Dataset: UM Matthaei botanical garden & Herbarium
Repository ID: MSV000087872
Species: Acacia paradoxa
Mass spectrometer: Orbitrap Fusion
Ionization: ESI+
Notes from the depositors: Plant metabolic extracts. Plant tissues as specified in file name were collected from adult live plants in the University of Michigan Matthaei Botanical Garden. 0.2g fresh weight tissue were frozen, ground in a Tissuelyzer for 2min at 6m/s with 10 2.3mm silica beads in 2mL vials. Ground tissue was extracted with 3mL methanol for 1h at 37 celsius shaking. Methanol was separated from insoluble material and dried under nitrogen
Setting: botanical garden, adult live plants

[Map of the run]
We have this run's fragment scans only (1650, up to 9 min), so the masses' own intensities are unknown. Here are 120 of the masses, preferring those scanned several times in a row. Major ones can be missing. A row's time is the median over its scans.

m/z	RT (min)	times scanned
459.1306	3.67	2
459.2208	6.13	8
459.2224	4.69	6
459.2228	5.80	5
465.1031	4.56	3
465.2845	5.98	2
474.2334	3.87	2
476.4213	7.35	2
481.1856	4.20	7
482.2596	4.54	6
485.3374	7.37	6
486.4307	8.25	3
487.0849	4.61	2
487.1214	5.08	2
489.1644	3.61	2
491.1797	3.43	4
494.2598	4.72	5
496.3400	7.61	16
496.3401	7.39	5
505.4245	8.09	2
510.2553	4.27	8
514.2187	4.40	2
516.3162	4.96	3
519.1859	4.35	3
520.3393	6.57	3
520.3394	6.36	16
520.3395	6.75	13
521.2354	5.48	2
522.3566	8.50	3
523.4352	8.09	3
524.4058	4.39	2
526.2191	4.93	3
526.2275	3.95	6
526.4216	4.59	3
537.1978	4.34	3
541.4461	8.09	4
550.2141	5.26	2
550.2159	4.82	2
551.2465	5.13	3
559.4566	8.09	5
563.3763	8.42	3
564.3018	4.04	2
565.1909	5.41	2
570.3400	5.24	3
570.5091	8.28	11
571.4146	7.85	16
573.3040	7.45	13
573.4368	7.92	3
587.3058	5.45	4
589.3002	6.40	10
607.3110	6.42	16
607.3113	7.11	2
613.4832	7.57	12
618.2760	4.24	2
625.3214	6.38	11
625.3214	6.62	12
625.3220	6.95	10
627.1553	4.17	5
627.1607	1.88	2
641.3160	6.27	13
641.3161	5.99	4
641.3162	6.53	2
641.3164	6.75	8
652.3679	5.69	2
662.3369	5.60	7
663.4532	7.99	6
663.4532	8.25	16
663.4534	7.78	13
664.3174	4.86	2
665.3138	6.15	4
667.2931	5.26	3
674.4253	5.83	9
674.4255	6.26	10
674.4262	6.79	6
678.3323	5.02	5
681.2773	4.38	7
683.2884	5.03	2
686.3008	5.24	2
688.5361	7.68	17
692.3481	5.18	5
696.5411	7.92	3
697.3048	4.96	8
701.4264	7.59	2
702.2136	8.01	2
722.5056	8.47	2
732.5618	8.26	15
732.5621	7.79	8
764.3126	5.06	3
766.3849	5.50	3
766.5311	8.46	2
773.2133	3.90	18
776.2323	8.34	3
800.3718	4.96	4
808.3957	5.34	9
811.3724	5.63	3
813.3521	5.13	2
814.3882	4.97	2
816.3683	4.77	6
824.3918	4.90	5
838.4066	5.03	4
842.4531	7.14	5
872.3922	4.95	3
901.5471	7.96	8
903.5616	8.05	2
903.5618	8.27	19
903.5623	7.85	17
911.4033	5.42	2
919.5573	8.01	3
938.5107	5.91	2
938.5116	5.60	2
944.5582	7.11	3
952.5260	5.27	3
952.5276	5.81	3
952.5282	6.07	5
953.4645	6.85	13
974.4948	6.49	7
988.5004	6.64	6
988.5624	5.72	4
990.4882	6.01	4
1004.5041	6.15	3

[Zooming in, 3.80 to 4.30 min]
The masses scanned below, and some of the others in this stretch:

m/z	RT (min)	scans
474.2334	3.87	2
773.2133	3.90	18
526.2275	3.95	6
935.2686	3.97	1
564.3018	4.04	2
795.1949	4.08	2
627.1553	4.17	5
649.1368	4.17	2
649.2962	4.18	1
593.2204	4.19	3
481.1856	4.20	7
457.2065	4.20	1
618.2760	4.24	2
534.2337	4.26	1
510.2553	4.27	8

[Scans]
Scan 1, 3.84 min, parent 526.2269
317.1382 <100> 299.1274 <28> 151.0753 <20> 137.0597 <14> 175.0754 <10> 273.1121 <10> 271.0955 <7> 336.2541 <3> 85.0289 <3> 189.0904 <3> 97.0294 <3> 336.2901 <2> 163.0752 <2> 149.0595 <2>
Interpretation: [M+NH4]+ of C25H32O11; a weak lead is 4,7'-Epoxy-3'-methoxy-4',5,9,9'-lignanetetrol 9'-glucoside, COc1cc(C2Oc3c(O)cc(CCCO)cc3C2COC2OC(CO)C(O)C(O)C2O)ccc1O or something close to it. Estimated probability 0.52. Likely class: 2-arylbenzofuran flavonoids.
Ranked candidates for C25H32O11 [M+NH4]+:
- 4,7'-Epoxy-3'-methoxy-4',5,9,9'-lignanetetrol 9'-glucoside, COc1cc(C2Oc3c(O)cc(CCCO)cc3C2COC2OC(CO)C(O)C(O)C2O)ccc1O (0.28)
- Massonianoside D, COc1cc(C2Oc3c(O)cc(CCCO)cc3C2CO)ccc1OC1OC(CO)C(O)C(O)C1O (0.04)
- other (0.68)
Fragment ions:
- 137.0597: C8H9O2+
- 151.0753: C9H11O2+
- 175.0754: C11H11O2+
- 273.1121: C16H17O4+
- 299.1274: C18H19O4+
- 317.1382: C18H21O5+

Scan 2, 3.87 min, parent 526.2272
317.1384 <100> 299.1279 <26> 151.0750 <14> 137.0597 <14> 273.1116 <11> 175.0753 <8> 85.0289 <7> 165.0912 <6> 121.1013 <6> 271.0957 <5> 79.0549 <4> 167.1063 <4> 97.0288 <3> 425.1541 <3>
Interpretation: [M+NH4]+ of C25H32O11; a weak lead is 4,7'-Epoxy-3'-methoxy-4',5,9,9'-lignanetetrol 9'-glucoside, COc1cc(C2Oc3c(O)cc(CCCO)cc3C2COC2OC(CO)C(O)C(O)C2O)ccc1O or something close to it. Estimated probability 0.52. Likely class: 2-arylbenzofuran flavonoids.
Ranked candidates for C25H32O11 [M+NH4]+:
- 4,7'-Epoxy-3'-methoxy-4',5,9,9'-lignanetetrol 9'-glucoside, COc1cc(C2Oc3c(O)cc(CCCO)cc3C2COC2OC(CO)C(O)C(O)C2O)ccc1O (0.28)
- Massonianoside D, COc1cc(C2Oc3c(O)cc(CCCO)cc3C2CO)ccc1OC1OC(CO)C(O)C(O)C1O (0.04)
- other (0.68)
Fragment ions:
- 85.0289: C4H5O2+
- 137.0597: C8H9O2+
- 151.0750: C9H11O2+
- 165.0912: C10H13O2+
- 175.0753: C11H11O2+
- 273.1116: C16H17O4+
- 299.1279: C18H19O4+
- 317.1384: C18H21O5+

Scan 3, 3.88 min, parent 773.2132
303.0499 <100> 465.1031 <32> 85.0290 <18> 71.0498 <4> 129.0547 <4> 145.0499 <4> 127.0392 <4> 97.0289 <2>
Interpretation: Ion C33H41O21+, likely [M+H]+ of C33H40O21; structure open. Estimated probability 1.00. Likely class: Flavonoids.
Ranked candidates for C33H40O21 [M+H]+:
- CC1OC(OC2C(Oc3c(-c4ccc(O)c(O)c4)oc4cc(OC5OC(CO)C(O)C(O)C5O)cc(O)c4c3=O)OC(CO)C(O)C2O)C(O)C(O)C1O (0.08)
- CC1OC(OCC2OC(Oc3c(-c4ccc(O)cc4)oc4cc(O)c(OC5OC(CO)C(O)C(O)C5O)c(O)c4c3=O)C(O)C(O)C2O)C(O)C(O)C1O (0.04)
- CC1OC(OCC2OC(Oc3cc(O)c4c(=O)c(OC5OC(CO)C(O)C(O)C5O)c(-c5ccc(O)c(O)c5)oc4c3)C(O)C(O)C2O)C(O)C(O)C1O (0.03)
- other (0.85)
Fragment ions:
- 71.0498: C4H7O+
- 85.0290: C4H5O2+
- 129.0547: C6H9O3+
- 145.0499: C6H9O4+
- 303.0499: C15H11O7+
- 465.1031: C21H21O12+

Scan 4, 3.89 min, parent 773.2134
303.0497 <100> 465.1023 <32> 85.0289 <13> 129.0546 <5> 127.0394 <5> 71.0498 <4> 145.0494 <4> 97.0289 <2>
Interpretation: Ion C33H41O21+, likely [M+H]+ of C33H40O21; structure open. Estimated probability 1.00. Likely class: Flavonoids.
Ranked candidates for C33H40O21 [M+H]+:
- CC1OC(OC2C(Oc3c(-c4ccc(O)c(O)c4)oc4cc(OC5OC(CO)C(O)C(O)C5O)cc(O)c4c3=O)OC(CO)C(O)C2O)C(O)C(O)C1O (0.08)
- CC1OC(OCC2OC(Oc3c(-c4ccc(O)cc4)oc4cc(O)c(OC5OC(CO)C(O)C(O)C5O)c(O)c4c3=O)C(O)C(O)C2O)C(O)C(O)C1O (0.04)
- CC1OC(OCC2OC(Oc3cc(O)c4c(=O)c(OC5OC(CO)C(O)C(O)C5O)c(-c5ccc(O)c(O)c5)oc4c3)C(O)C(O)C2O)C(O)C(O)C1O (0.03)
- other (0.85)
Fragment ions:
- 85.0289: C4H5O2+
- 127.0394: C6H7O3+
- 129.0546: C6H9O3+
- 303.0497: C15H11O7+
- 465.1023: C21H21O12+

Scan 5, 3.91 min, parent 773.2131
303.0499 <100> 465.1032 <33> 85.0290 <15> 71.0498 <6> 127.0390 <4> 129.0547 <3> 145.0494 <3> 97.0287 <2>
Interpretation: Ion C33H41O21+, likely [M+H]+ of C33H40O21; structure open. Estimated probability 1.00. Likely class: Flavonoids.
Ranked candidates for C33H40O21 [M+H]+:
- CC1OC(OC2C(Oc3c(-c4ccc(O)c(O)c4)oc4cc(OC5OC(CO)C(O)C(O)C5O)cc(O)c4c3=O)OC(CO)C(O)C2O)C(O)C(O)C1O (0.08)
- CC1OC(OCC2OC(Oc3c(-c4ccc(O)cc4)oc4cc(O)c(OC5OC(CO)C(O)C(O)C5O)c(O)c4c3=O)C(O)C(O)C2O)C(O)C(O)C1O (0.04)
- CC1OC(OCC2OC(Oc3cc(O)c4c(=O)c(OC5OC(CO)C(O)C(O)C5O)c(-c5ccc(O)c(O)c5)oc4c3)C(O)C(O)C2O)C(O)C(O)C1O (0.03)
- other (0.85)
Fragment ions:
- 71.0498: C4H7O+
- 85.0290: C4H5O2+
- 127.0390: C6H7O3+
- 303.0499: C15H11O7+
- 465.1032: C21H21O12+

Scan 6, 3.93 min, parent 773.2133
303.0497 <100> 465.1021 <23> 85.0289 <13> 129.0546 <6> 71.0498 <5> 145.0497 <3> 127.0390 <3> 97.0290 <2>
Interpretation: Ion C33H41O21+, likely [M+H]+ of C33H40O21; structure open. Estimated probability 1.00. Likely class: Flavonoids.
Ranked candidates for C33H40O21 [M+H]+:
- CC1OC(OC2C(Oc3c(-c4ccc(O)c(O)c4)oc4cc(OC5OC(CO)C(O)C(O)C5O)cc(O)c4c3=O)OC(CO)C(O)C2O)C(O)C(O)C1O (0.08)
- CC1OC(OCC2OC(Oc3c(-c4ccc(O)cc4)oc4cc(O)c(OC5OC(CO)C(O)C(O)C5O)c(O)c4c3=O)C(O)C(O)C2O)C(O)C(O)C1O (0.04)
- CC1OC(OCC2OC(Oc3cc(O)c4c(=O)c(OC5OC(CO)C(O)C(O)C5O)c(-c5ccc(O)c(O)c5)oc4c3)C(O)C(O)C2O)C(O)C(O)C1O (0.03)
- other (0.85)
Fragment ions:
- 71.0498: C4H7O+
- 85.0289: C4H5O2+
- 129.0546: C6H9O3+
- 303.0497: C15H11O7+
- 465.1021: C21H21O12+

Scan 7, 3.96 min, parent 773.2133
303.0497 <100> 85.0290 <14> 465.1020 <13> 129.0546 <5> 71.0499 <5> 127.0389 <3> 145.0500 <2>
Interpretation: Ion C33H41O21+, likely [M+H]+ of C33H40O21; structure open. Estimated probability 1.00. Likely class: Flavonoids.
Ranked candidates for C33H40O21 [M+H]+:
- CC1OC(OC2C(Oc3c(-c4ccc(O)c(O)c4)oc4cc(OC5OC(CO)C(O)C(O)C5O)cc(O)c4c3=O)OC(CO)C(O)C2O)C(O)C(O)C1O (0.08)
- CC1OC(OCC2OC(Oc3c(-c4ccc(O)cc4)oc4cc(O)c(OC5OC(CO)C(O)C(O)C5O)c(O)c4c3=O)C(O)C(O)C2O)C(O)C(O)C1O (0.04)
- CC1OC(OCC2OC(Oc3cc(O)c4c(=O)c(OC5OC(CO)C(O)C(O)C5O)c(-c5ccc(O)c(O)c5)oc4c3)C(O)C(O)C2O)C(O)C(O)C1O (0.03)
- other (0.85)
Fragment ions:
- 71.0499: C4H7O+
- 85.0290: C4H5O2+
- 129.0546: C6H9O3+
- 303.0497: C15H11O7+
- 465.1020: C21H21O12+

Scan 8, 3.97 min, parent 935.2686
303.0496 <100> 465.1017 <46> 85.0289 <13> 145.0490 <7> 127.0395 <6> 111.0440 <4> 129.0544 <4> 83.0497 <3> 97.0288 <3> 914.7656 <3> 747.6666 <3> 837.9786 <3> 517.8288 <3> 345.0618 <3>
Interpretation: Ion C39H51O26+, likely [M+H]+ of C39H50O26; structure open. Estimated probability 0.97. Likely class: Flavonoids.
Ranked candidates for C39H50O26 [M+H]+:
- CC1OC(OCC2OC(Oc3c(-c4ccc(O)c(O)c4)oc4cc(OC5OC(CO)C(O)C(O)C5O)cc(O)c4c3=O)C(OC3OC(CO)C(O)C(O)C3O)C(O)C2O)C(O)C(O)C1O (in silico) (0.06)
- CC1OC(OCC2OC(Oc3c(-c4ccc(O)c(O)c4)oc4cc(OC5OC(CO)C(O)C(O)C5OC5OC(CO)C(O)C(O)C5O)cc(O)c4c3=O)C(O)C(O)C2O)C(O)C(O)C1O (0.05)
- CC1OC(OCC2OC(OC3C(OC4C(Oc5c(-c6ccc(O)c(O)c6)oc6cc(O)cc(O)c6c5=O)OC(CO)C(O)C4O)OC(CO)C(O)C3O)C(O)C(O)C2O)C(O)C(O)C1O (0.04)
- CC1OC(Oc2c(-c3ccc(O)c(O)c3)oc3cc(OC4OC(COC5OC(CO)C(O)C(O)C5O)C(O)C(O)C4O)cc(O)c3c2=O)C(O)C(O)C1OC1OC(CO)C(O)C(O)C1O (0.04)
- other (0.81)
Fragment ions:
- 85.0289: C4H5O2+
- 111.0440: C6H7O2+
- 127.0395: C6H7O3+
- 145.0490: C6H9O4+
- 303.0496: C15H11O7+
- 465.1017: C21H21O12+

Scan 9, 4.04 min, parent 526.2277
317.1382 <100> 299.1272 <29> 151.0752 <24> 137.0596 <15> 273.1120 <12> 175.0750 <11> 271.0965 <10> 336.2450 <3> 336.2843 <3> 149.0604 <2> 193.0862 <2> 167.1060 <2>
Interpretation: [M+NH4]+ of C25H32O11; a weak lead is 4,7'-Epoxy-3'-methoxy-4',5,9,9'-lignanetetrol 9'-glucoside, COc1cc(C2Oc3c(O)cc(CCCO)cc3C2COC2OC(CO)C(O)C(O)C2O)ccc1O or something close to it. Estimated probability 0.52. Likely class: 2-arylbenzofuran flavonoids.
Ranked candidates for C25H32O11 [M+NH4]+:
- 4,7'-Epoxy-3'-methoxy-4',5,9,9'-lignanetetrol 9'-glucoside, COc1cc(C2Oc3c(O)cc(CCCO)cc3C2COC2OC(CO)C(O)C(O)C2O)ccc1O (0.28)
- Massonianoside D, COc1cc(C2Oc3c(O)cc(CCCO)cc3C2CO)ccc1OC1OC(CO)C(O)C(O)C1O (0.04)
- other (0.68)
Fragment ions:
- 137.0596: C8H9O2+
- 151.0752: C9H11O2+
- 175.0750: C11H11O2+
- 271.0965: C16H15O4+
- 273.1120: C16H17O4+
- 299.1272: C18H19O4+
- 317.1382: C18H21O5+

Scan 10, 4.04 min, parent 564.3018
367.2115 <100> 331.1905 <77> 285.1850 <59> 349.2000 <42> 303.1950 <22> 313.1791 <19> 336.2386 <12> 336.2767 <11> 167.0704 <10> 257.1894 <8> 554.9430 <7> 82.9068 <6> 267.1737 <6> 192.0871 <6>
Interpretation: Ion C26H46NO12+, likely [M+NH4]+ of C26H42O12; structure open. Estimated probability 0.96. Likely class: Prenol lipids.
Fragment ions:
- 167.0704: C9H11O3+
- 192.0871: C7H14NO5+
- 257.1894: C18H25O+
- 267.1737: C19H23O+
- 285.1850: C19H25O2+
- 303.1950: C19H27O3+
- 336.2386: C16H34NO6+
- 336.2767: C17H38NO5+
- 367.2115: C20H31O6+

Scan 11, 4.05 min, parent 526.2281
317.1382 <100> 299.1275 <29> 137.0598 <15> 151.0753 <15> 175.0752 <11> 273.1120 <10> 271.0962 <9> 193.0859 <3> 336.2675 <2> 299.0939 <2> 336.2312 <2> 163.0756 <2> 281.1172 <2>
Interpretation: [M+NH4]+ of C25H32O11; a weak lead is 4,7'-Epoxy-3'-methoxy-4',5,9,9'-lignanetetrol 9'-glucoside, COc1cc(C2Oc3c(O)cc(CCCO)cc3C2COC2OC(CO)C(O)C(O)C2O)ccc1O or something close to it. Estimated probability 0.52. Likely class: 2-arylbenzofuran flavonoids.
Ranked candidates for C25H32O11 [M+NH4]+:
- 4,7'-Epoxy-3'-methoxy-4',5,9,9'-lignanetetrol 9'-glucoside, COc1cc(C2Oc3c(O)cc(CCCO)cc3C2COC2OC(CO)C(O)C(O)C2O)ccc1O (0.28)
- Massonianoside D, COc1cc(C2Oc3c(O)cc(CCCO)cc3C2CO)ccc1OC1OC(CO)C(O)C(O)C1O (0.04)
- other (0.68)
Fragment ions:
- 137.0598: C8H9O2+
- 151.0753: C9H11O2+
- 175.0752: C11H11O2+
- 271.0962: C16H15O4+
- 273.1120: C16H17O4+
- 299.1275: C18H19O4+
- 317.1382: C18H21O5+

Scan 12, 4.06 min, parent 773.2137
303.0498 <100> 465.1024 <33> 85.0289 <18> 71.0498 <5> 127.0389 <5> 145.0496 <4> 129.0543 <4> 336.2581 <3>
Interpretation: Ion C33H41O21+, likely [M+H]+ of C33H40O21; structure open. Estimated probability 1.00. Likely class: Flavonoids.
Ranked candidates for C33H40O21 [M+H]+:
- CC1OC(OC2C(Oc3c(-c4ccc(O)c(O)c4)oc4cc(OC5OC(CO)C(O)C(O)C5O)cc(O)c4c3=O)OC(CO)C(O)C2O)C(O)C(O)C1O (0.08)
- CC1OC(OCC2OC(Oc3c(-c4ccc(O)cc4)oc4cc(O)c(OC5OC(CO)C(O)C(O)C5O)c(O)c4c3=O)C(O)C(O)C2O)C(O)C(O)C1O (0.04)
- CC1OC(OCC2OC(Oc3cc(O)c4c(=O)c(OC5OC(CO)C(O)C(O)C5O)c(-c5ccc(O)c(O)c5)oc4c3)C(O)C(O)C2O)C(O)C(O)C1O (0.03)
- other (0.85)
Fragment ions:
- 71.0498: C4H7O+
- 85.0289: C4H5O2+
- 127.0389: C6H7O3+
- 129.0543: C6H9O3+
- 145.0496: C6H9O4+
- 303.0498: C15H11O7+
- 465.1024: C21H21O12+

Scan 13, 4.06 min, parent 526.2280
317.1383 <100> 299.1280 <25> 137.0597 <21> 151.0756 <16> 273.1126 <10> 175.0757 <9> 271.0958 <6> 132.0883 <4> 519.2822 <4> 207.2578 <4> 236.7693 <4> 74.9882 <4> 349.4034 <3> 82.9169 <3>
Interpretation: [M+NH4]+ of C25H32O11; a weak lead is 4,7'-Epoxy-3'-methoxy-4',5,9,9'-lignanetetrol 9'-glucoside, COc1cc(C2Oc3c(O)cc(CCCO)cc3C2COC2OC(CO)C(O)C(O)C2O)ccc1O or something close to it. Estimated probability 0.52. Likely class: 2-arylbenzofuran flavonoids.
Ranked candidates for C25H32O11 [M+NH4]+:
- 4,7'-Epoxy-3'-methoxy-4',5,9,9'-lignanetetrol 9'-glucoside, COc1cc(C2Oc3c(O)cc(CCCO)cc3C2COC2OC(CO)C(O)C(O)C2O)ccc1O (0.28)
- Massonianoside D, COc1cc(C2Oc3c(O)cc(CCCO)cc3C2CO)ccc1OC1OC(CO)C(O)C(O)C1O (0.04)
- other (0.68)
Fragment ions:
- 137.0597: C8H9O2+
- 151.0756: C9H11O2+
- 175.0757: C11H11O2+
- 271.0958: C16H15O4+
- 273.1126: C16H17O4+
- 299.1280: C18H19O4+
- 317.1383: C18H21O5+

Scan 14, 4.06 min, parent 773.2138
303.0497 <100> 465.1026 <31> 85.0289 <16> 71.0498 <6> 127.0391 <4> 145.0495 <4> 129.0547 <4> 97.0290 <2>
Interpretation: Ion C33H41O21+, likely [M+H]+ of C33H40O21; structure open. Estimated probability 1.00. Likely class: Flavonoids.
Ranked candidates for C33H40O21 [M+H]+:
- CC1OC(OC2C(Oc3c(-c4ccc(O)c(O)c4)oc4cc(OC5OC(CO)C(O)C(O)C5O)cc(O)c4c3=O)OC(CO)C(O)C2O)C(O)C(O)C1O (0.08)
- CC1OC(OCC2OC(Oc3c(-c4ccc(O)cc4)oc4cc(O)c(OC5OC(CO)C(O)C(O)C5O)c(O)c4c3=O)C(O)C(O)C2O)C(O)C(O)C1O (0.04)
- CC1OC(OCC2OC(Oc3cc(O)c4c(=O)c(OC5OC(CO)C(O)C(O)C5O)c(-c5ccc(O)c(O)c5)oc4c3)C(O)C(O)C2O)C(O)C(O)C1O (0.03)
- other (0.85)
Fragment ions:
- 71.0498: C4H7O+
- 85.0289: C4H5O2+
- 303.0497: C15H11O7+
- 465.1026: C21H21O12+

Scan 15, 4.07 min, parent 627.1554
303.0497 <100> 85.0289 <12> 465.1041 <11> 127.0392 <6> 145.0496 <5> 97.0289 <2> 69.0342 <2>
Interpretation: Ion C27H31O17+, likely [M+H]+ of C27H30O17; structure open. Estimated probability 0.96. Likely class: Flavonoids.
Ranked candidates for C27H30O17 [M+H]+:
- q-Gal-glu, O=c1c(OC2OC(CO)C(O)C(O)C2O)c(-c2ccc(O)c(O)c2)oc2cc(OC3OC(CO)C(O)C(O)C3O)cc(O)c12 (0.24)
- Quercetin 3-gentiobioside, O=c1c(OC2OC(COC3OC(CO)C(O)C(O)C3O)C(O)C(O)C2O)c(-c2ccc(O)c(O)c2)oc2cc(O)cc(O)c12 (0.07)
- Quercetin 3-O-sophoroside, O=c1c(OC2OC(CO)C(O)C(O)C2OC2OC(CO)C(O)C(O)C2O)c(-c2ccc(O)c(O)c2)oc2cc(O)cc(O)c12 (0.07)
- Quercetin-3,4'-O-di-beta-glucoside, O=c1c(OC2OC(CO)C(O)C(O)C2O)c(-c2ccc(OC3OC(CO)C(O)C(O)C3O)c(O)c2)oc2cc(O)cc(O)c12 (0.04)
- Quercetin 3-beta-laminaribioside, O=c1c(OC2OC(CO)C(O)C(OC3OC(CO)C(O)C(O)C3O)C2O)c(-c2ccc(O)c(O)c2)oc2cc(O)cc(O)c12 (0.04)
- other (0.54)
Fragment ions:
- 85.0289: C4H5O2+
- 127.0392: C6H7O3+
- 145.0496: C6H9O4+
- 303.0497: C15H11O7+
- 465.1041: C21H21O12+

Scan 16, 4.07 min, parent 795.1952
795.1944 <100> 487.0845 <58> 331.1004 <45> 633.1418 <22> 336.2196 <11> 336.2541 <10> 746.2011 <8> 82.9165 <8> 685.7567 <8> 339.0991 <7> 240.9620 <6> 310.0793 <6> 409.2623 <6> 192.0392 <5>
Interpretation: The ion is C33H40NaO21+. Estimated probability 1.00. Likely class: Flavonoids.
Ranked candidates for C33H40O21 [M+Na]+:
- CC1OC(Oc2cc(O)c3c(=O)c(OC4OC(CO)C(O)C(O)C4O)c(-c4ccc(O)c(O)c4)oc3c2)C(O)C(O)C1OC1OC(CO)C(O)C(O)C1O (0.08)
- CC1OC(Oc2c(-c3ccc(O)c(O)c3)oc3cc(OC4OC(CO)C(O)C(O)C4O)cc(O)c3c2=O)C(OC2OC(CO)C(O)C(O)C2O)C(O)C1O (0.07)
- CC1OC(Oc2c(-c3ccc(O)c(O)c3)oc3cc(OC4OC(CO)C(O)C(O)C4O)cc(O)c3c2=O)C(O)C(O)C1OC1OC(CO)C(O)C(O)C1O (0.06)
- other (0.79)
Fragment ions:
- 331.1004: C12H20NaO9+
- 339.0991: C21H16NaO3+
- 487.0845: C21H20NaO12+
- 633.1418: C27H30NaO16+
- 795.1944: C33H40NaO21+ precursor

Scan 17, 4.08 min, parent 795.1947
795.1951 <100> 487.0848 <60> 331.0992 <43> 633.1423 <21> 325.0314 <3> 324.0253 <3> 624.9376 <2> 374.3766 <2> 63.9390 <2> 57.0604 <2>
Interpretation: Ion C33H40NaO21+, likely [M+Na]+ of C33H40O21; structure open. Estimated probability 0.72. Likely class: Flavonoids.
Ranked candidates for C33H40O21 [M+Na]+:
- CC1OC(Oc2cc(O)c3c(=O)c(OC4OC(CO)C(O)C(O)C4O)c(-c4ccc(O)c(O)c4)oc3c2)C(O)C(O)C1OC1OC(CO)C(O)C(O)C1O (0.08)
- CC1OC(Oc2c(-c3ccc(O)c(O)c3)oc3cc(OC4OC(CO)C(O)C(O)C4O)cc(O)c3c2=O)C(OC2OC(CO)C(O)C(O)C2O)C(O)C1O (0.07)
- CC1OC(Oc2c(-c3ccc(O)c(O)c3)oc3cc(OC4OC(CO)C(O)C(O)C4O)cc(O)c3c2=O)C(O)C(O)C1OC1OC(CO)C(O)C(O)C1O (0.06)
- other (0.79)
Fragment ions:
- 325.0314: C15H10NaO7+
- 331.0992: C12H20NaO9+
- 487.0848: C21H20NaO12+
- 633.1423: C27H30NaO16+
- 795.1951: C33H40NaO21+ precursor

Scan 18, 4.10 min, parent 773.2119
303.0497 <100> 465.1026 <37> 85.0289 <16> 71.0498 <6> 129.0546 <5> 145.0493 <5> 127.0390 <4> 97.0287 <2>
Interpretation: Ion C33H41O21+, likely [M+H]+ of C33H40O21; structure open. Estimated probability 1.00. Likely class: Flavonoids.
Ranked candidates for C33H40O21 [M+H]+:
- CC1OC(OC2C(Oc3c(-c4ccc(O)c(O)c4)oc4cc(OC5OC(CO)C(O)C(O)C5O)cc(O)c4c3=O)OC(CO)C(O)C2O)C(O)C(O)C1O (0.08)
- CC1OC(OCC2OC(Oc3c(-c4ccc(O)cc4)oc4cc(O)c(OC5OC(CO)C(O)C(O)C5O)c(O)c4c3=O)C(O)C(O)C2O)C(O)C(O)C1O (0.04)
- CC1OC(OCC2OC(Oc3cc(O)c4c(=O)c(OC5OC(CO)C(O)C(O)C5O)c(-c5ccc(O)c(O)c5)oc4c3)C(O)C(O)C2O)C(O)C(O)C1O (0.03)
- other (0.85)
Fragment ions:
- 71.0498: C4H7O+
- 85.0289: C4H5O2+
- 129.0546: C6H9O3+
- 145.0493: C6H9O4+
- 303.0497: C15H11O7+
- 465.1026: C21H21O12+

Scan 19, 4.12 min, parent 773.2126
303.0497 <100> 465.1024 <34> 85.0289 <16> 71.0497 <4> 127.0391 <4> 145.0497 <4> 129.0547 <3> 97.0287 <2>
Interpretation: Ion C33H41O21+, likely [M+H]+ of C33H40O21; structure open. Estimated probability 1.00. Likely class: Flavonoids.
Ranked candidates for C33H40O21 [M+H]+:
- CC1OC(OC2C(Oc3c(-c4ccc(O)c(O)c4)oc4cc(OC5OC(CO)C(O)C(O)C5O)cc(O)c4c3=O)OC(CO)C(O)C2O)C(O)C(O)C1O (0.08)
- CC1OC(OCC2OC(Oc3c(-c4ccc(O)cc4)oc4cc(O)c(OC5OC(CO)C(O)C(O)C5O)c(O)c4c3=O)C(O)C(O)C2O)C(O)C(O)C1O (0.04)
- CC1OC(OCC2OC(Oc3cc(O)c4c(=O)c(OC5OC(CO)C(O)C(O)C5O)c(-c5ccc(O)c(O)c5)oc4c3)C(O)C(O)C2O)C(O)C(O)C1O (0.03)
- other (0.85)
Fragment ions:
- 71.0497: C4H7O+
- 85.0289: C4H5O2+
- 303.0497: C15H11O7+
- 465.1024: C21H21O12+

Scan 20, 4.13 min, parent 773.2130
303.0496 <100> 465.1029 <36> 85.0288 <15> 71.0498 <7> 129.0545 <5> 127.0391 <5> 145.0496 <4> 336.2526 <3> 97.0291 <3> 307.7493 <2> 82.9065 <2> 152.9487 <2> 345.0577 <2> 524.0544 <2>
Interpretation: Ion C33H41O21+, likely [M+H]+ of C33H40O21; structure open. Estimated probability 0.99. Likely class: Flavonoids.
Ranked candidates for C33H40O21 [M+H]+:
- CC1OC(OC2C(Oc3c(-c4ccc(O)c(O)c4)oc4cc(OC5OC(CO)C(O)C(O)C5O)cc(O)c4c3=O)OC(CO)C(O)C2O)C(O)C(O)C1O (0.08)
- CC1OC(OCC2OC(Oc3c(-c4ccc(O)cc4)oc4cc(O)c(OC5OC(CO)C(O)C(O)C5O)c(O)c4c3=O)C(O)C(O)C2O)C(O)C(O)C1O (0.04)
- CC1OC(OCC2OC(Oc3cc(O)c4c(=O)c(OC5OC(CO)C(O)C(O)C5O)c(-c5ccc(O)c(O)c5)oc4c3)C(O)C(O)C2O)C(O)C(O)C1O (0.03)
- other (0.85)
Fragment ions:
- 71.0498: C4H7O+
- 85.0288: C4H5O2+
- 127.0391: C6H7O3+
- 129.0545: C6H9O3+
- 145.0496: C6H9O4+
- 303.0496: C15H11O7+
- 465.1029: C21H21O12+

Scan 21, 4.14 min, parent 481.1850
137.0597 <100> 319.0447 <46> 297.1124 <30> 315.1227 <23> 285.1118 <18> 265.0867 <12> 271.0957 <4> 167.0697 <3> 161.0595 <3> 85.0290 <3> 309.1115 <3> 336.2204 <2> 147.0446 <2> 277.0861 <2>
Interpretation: Best ion formula, uncertain: C27H29O8+. Estimated probability 0.86.
Fragment ions:
- 137.0597: C8H9O2+
- 265.0867: C17H13O3+
- 285.1118: C17H17O4+
- 297.1124: C18H17O4+
- 315.1227: C18H19O5+
- 319.0447: C15H11O8+

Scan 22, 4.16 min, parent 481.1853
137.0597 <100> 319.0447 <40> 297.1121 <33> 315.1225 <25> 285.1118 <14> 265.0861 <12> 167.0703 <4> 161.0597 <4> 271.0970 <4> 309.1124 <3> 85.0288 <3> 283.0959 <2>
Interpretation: Ion C27H29O8+, likely [M+H]+ of C27H28O8; structure open. Estimated probability 0.75.
Fragment ions:
- 137.0597: C8H9O2+
- 167.0703: C9H11O3+
- 265.0861: C17H13O3+
- 285.1118: C17H17O4+
- 297.1121: C18H17O4+
- 315.1225: C18H19O5+
- 319.0447: C15H11O8+

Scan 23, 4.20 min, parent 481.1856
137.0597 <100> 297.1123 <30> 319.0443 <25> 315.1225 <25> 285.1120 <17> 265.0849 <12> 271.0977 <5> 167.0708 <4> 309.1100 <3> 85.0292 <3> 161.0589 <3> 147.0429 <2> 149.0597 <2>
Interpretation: Best ion formula, uncertain: C27H29O8+. Estimated probability 0.86.
Fragment ions:
- 137.0597: C8H9O2+
- 167.0708: C9H11O3+
- 271.0977: C16H15O4+
- 285.1120: C17H17O4+
- 297.1123: C18H17O4+
- 315.1225: C18H19O5+
- 319.0443: C15H11O8+

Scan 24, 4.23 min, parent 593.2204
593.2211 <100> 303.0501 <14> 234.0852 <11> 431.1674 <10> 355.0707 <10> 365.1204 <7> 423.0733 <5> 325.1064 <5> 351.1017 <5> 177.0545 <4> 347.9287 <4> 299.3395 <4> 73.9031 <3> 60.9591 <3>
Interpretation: Best ion formula, uncertain: C27H38NaO13+.

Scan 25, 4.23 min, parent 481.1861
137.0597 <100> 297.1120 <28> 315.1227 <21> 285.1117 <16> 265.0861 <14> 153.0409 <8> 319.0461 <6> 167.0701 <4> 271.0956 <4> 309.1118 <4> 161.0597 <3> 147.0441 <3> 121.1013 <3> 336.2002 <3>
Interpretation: Best ion formula, uncertain: C27H29O8+. Estimated probability 0.86.
Fragment ions:
- 137.0597: C8H9O2+
- 265.0861: C17H13O3+
- 285.1117: C17H17O4+
- 297.1120: C18H17O4+
- 315.1227: C18H19O5+
- 319.0461: C15H11O8+

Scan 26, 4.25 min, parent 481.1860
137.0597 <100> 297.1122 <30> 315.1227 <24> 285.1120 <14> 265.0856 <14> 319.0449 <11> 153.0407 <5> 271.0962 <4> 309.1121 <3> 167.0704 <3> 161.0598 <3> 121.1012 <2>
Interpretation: Best ion formula, uncertain: C27H29O8+. Estimated probability 0.86.
Fragment ions:
- 137.0597: C8H9O2+
- 153.0407: C4H9O6+
- 265.0856: C17H13O3+
- 271.0962: C16H15O4+
- 285.1120: C17H17O4+
- 297.1122: C18H17O4+
- 315.1227: C18H19O5+
- 319.0449: C15H11O8+

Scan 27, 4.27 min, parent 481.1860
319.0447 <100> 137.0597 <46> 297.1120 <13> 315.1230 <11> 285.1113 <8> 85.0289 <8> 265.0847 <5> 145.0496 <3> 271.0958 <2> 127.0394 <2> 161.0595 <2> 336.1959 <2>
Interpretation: Ion C27H29O8+, likely [M+H]+ of C27H28O8; structure open. Estimated probability 0.72.
Fragment ions:
- 85.0289: C4H5O2+
- 137.0597: C8H9O2+
- 297.1120: C18H17O4+
- 315.1230: C18H19O5+
- 319.0447: C15H11O8+

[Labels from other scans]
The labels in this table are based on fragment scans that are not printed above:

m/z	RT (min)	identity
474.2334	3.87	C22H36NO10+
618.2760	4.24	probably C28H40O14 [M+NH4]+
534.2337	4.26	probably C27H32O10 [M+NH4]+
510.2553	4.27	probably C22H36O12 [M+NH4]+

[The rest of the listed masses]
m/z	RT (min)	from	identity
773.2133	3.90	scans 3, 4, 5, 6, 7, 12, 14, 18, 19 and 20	probably C33H40O21 [M+H]+
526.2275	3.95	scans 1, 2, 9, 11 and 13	tentatively 4,7'-Epoxy-3'-methoxy-4',5,9,9'-lignanetetrol 9'-glucoside or an isomer, C25H32O11 [M+NH4]+
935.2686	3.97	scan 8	probably C39H50O26 [M+H]+
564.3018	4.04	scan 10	probably C26H42O12 [M+NH4]+
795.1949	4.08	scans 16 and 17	probably C33H40O21 [M+Na]+
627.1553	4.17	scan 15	probably C27H30O17 [M+H]+
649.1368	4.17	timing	probably [M+Na]+ of the molecule that gives 627.1553 (C27H30O17)
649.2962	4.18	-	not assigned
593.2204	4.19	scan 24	tentatively C27H38NaO13+
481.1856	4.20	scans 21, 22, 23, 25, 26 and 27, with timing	probably [M+H-2H2O]+ of the molecule that gives 534.2337 (C27H32O10)
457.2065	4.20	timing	probably [M+H-2H2O]+ of the molecule that gives 510.2553 (C22H36O12)

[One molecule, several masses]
- At 4.17 min, 2 masses probably come from one molecule, C27H30O17: 627.1553 [M+H]+ and 649.1368 [M+Na]+.
- At 4.26 min, 2 masses probably come from one molecule, C27H32O10: 534.2337 [M+NH4]+ and 481.1856 [M+H-2H2O]+.
- At 4.27 min, 2 masses probably come from one molecule, C22H36O12: 510.2553 [M+NH4]+ and 457.2065 [M+H-2H2O]+.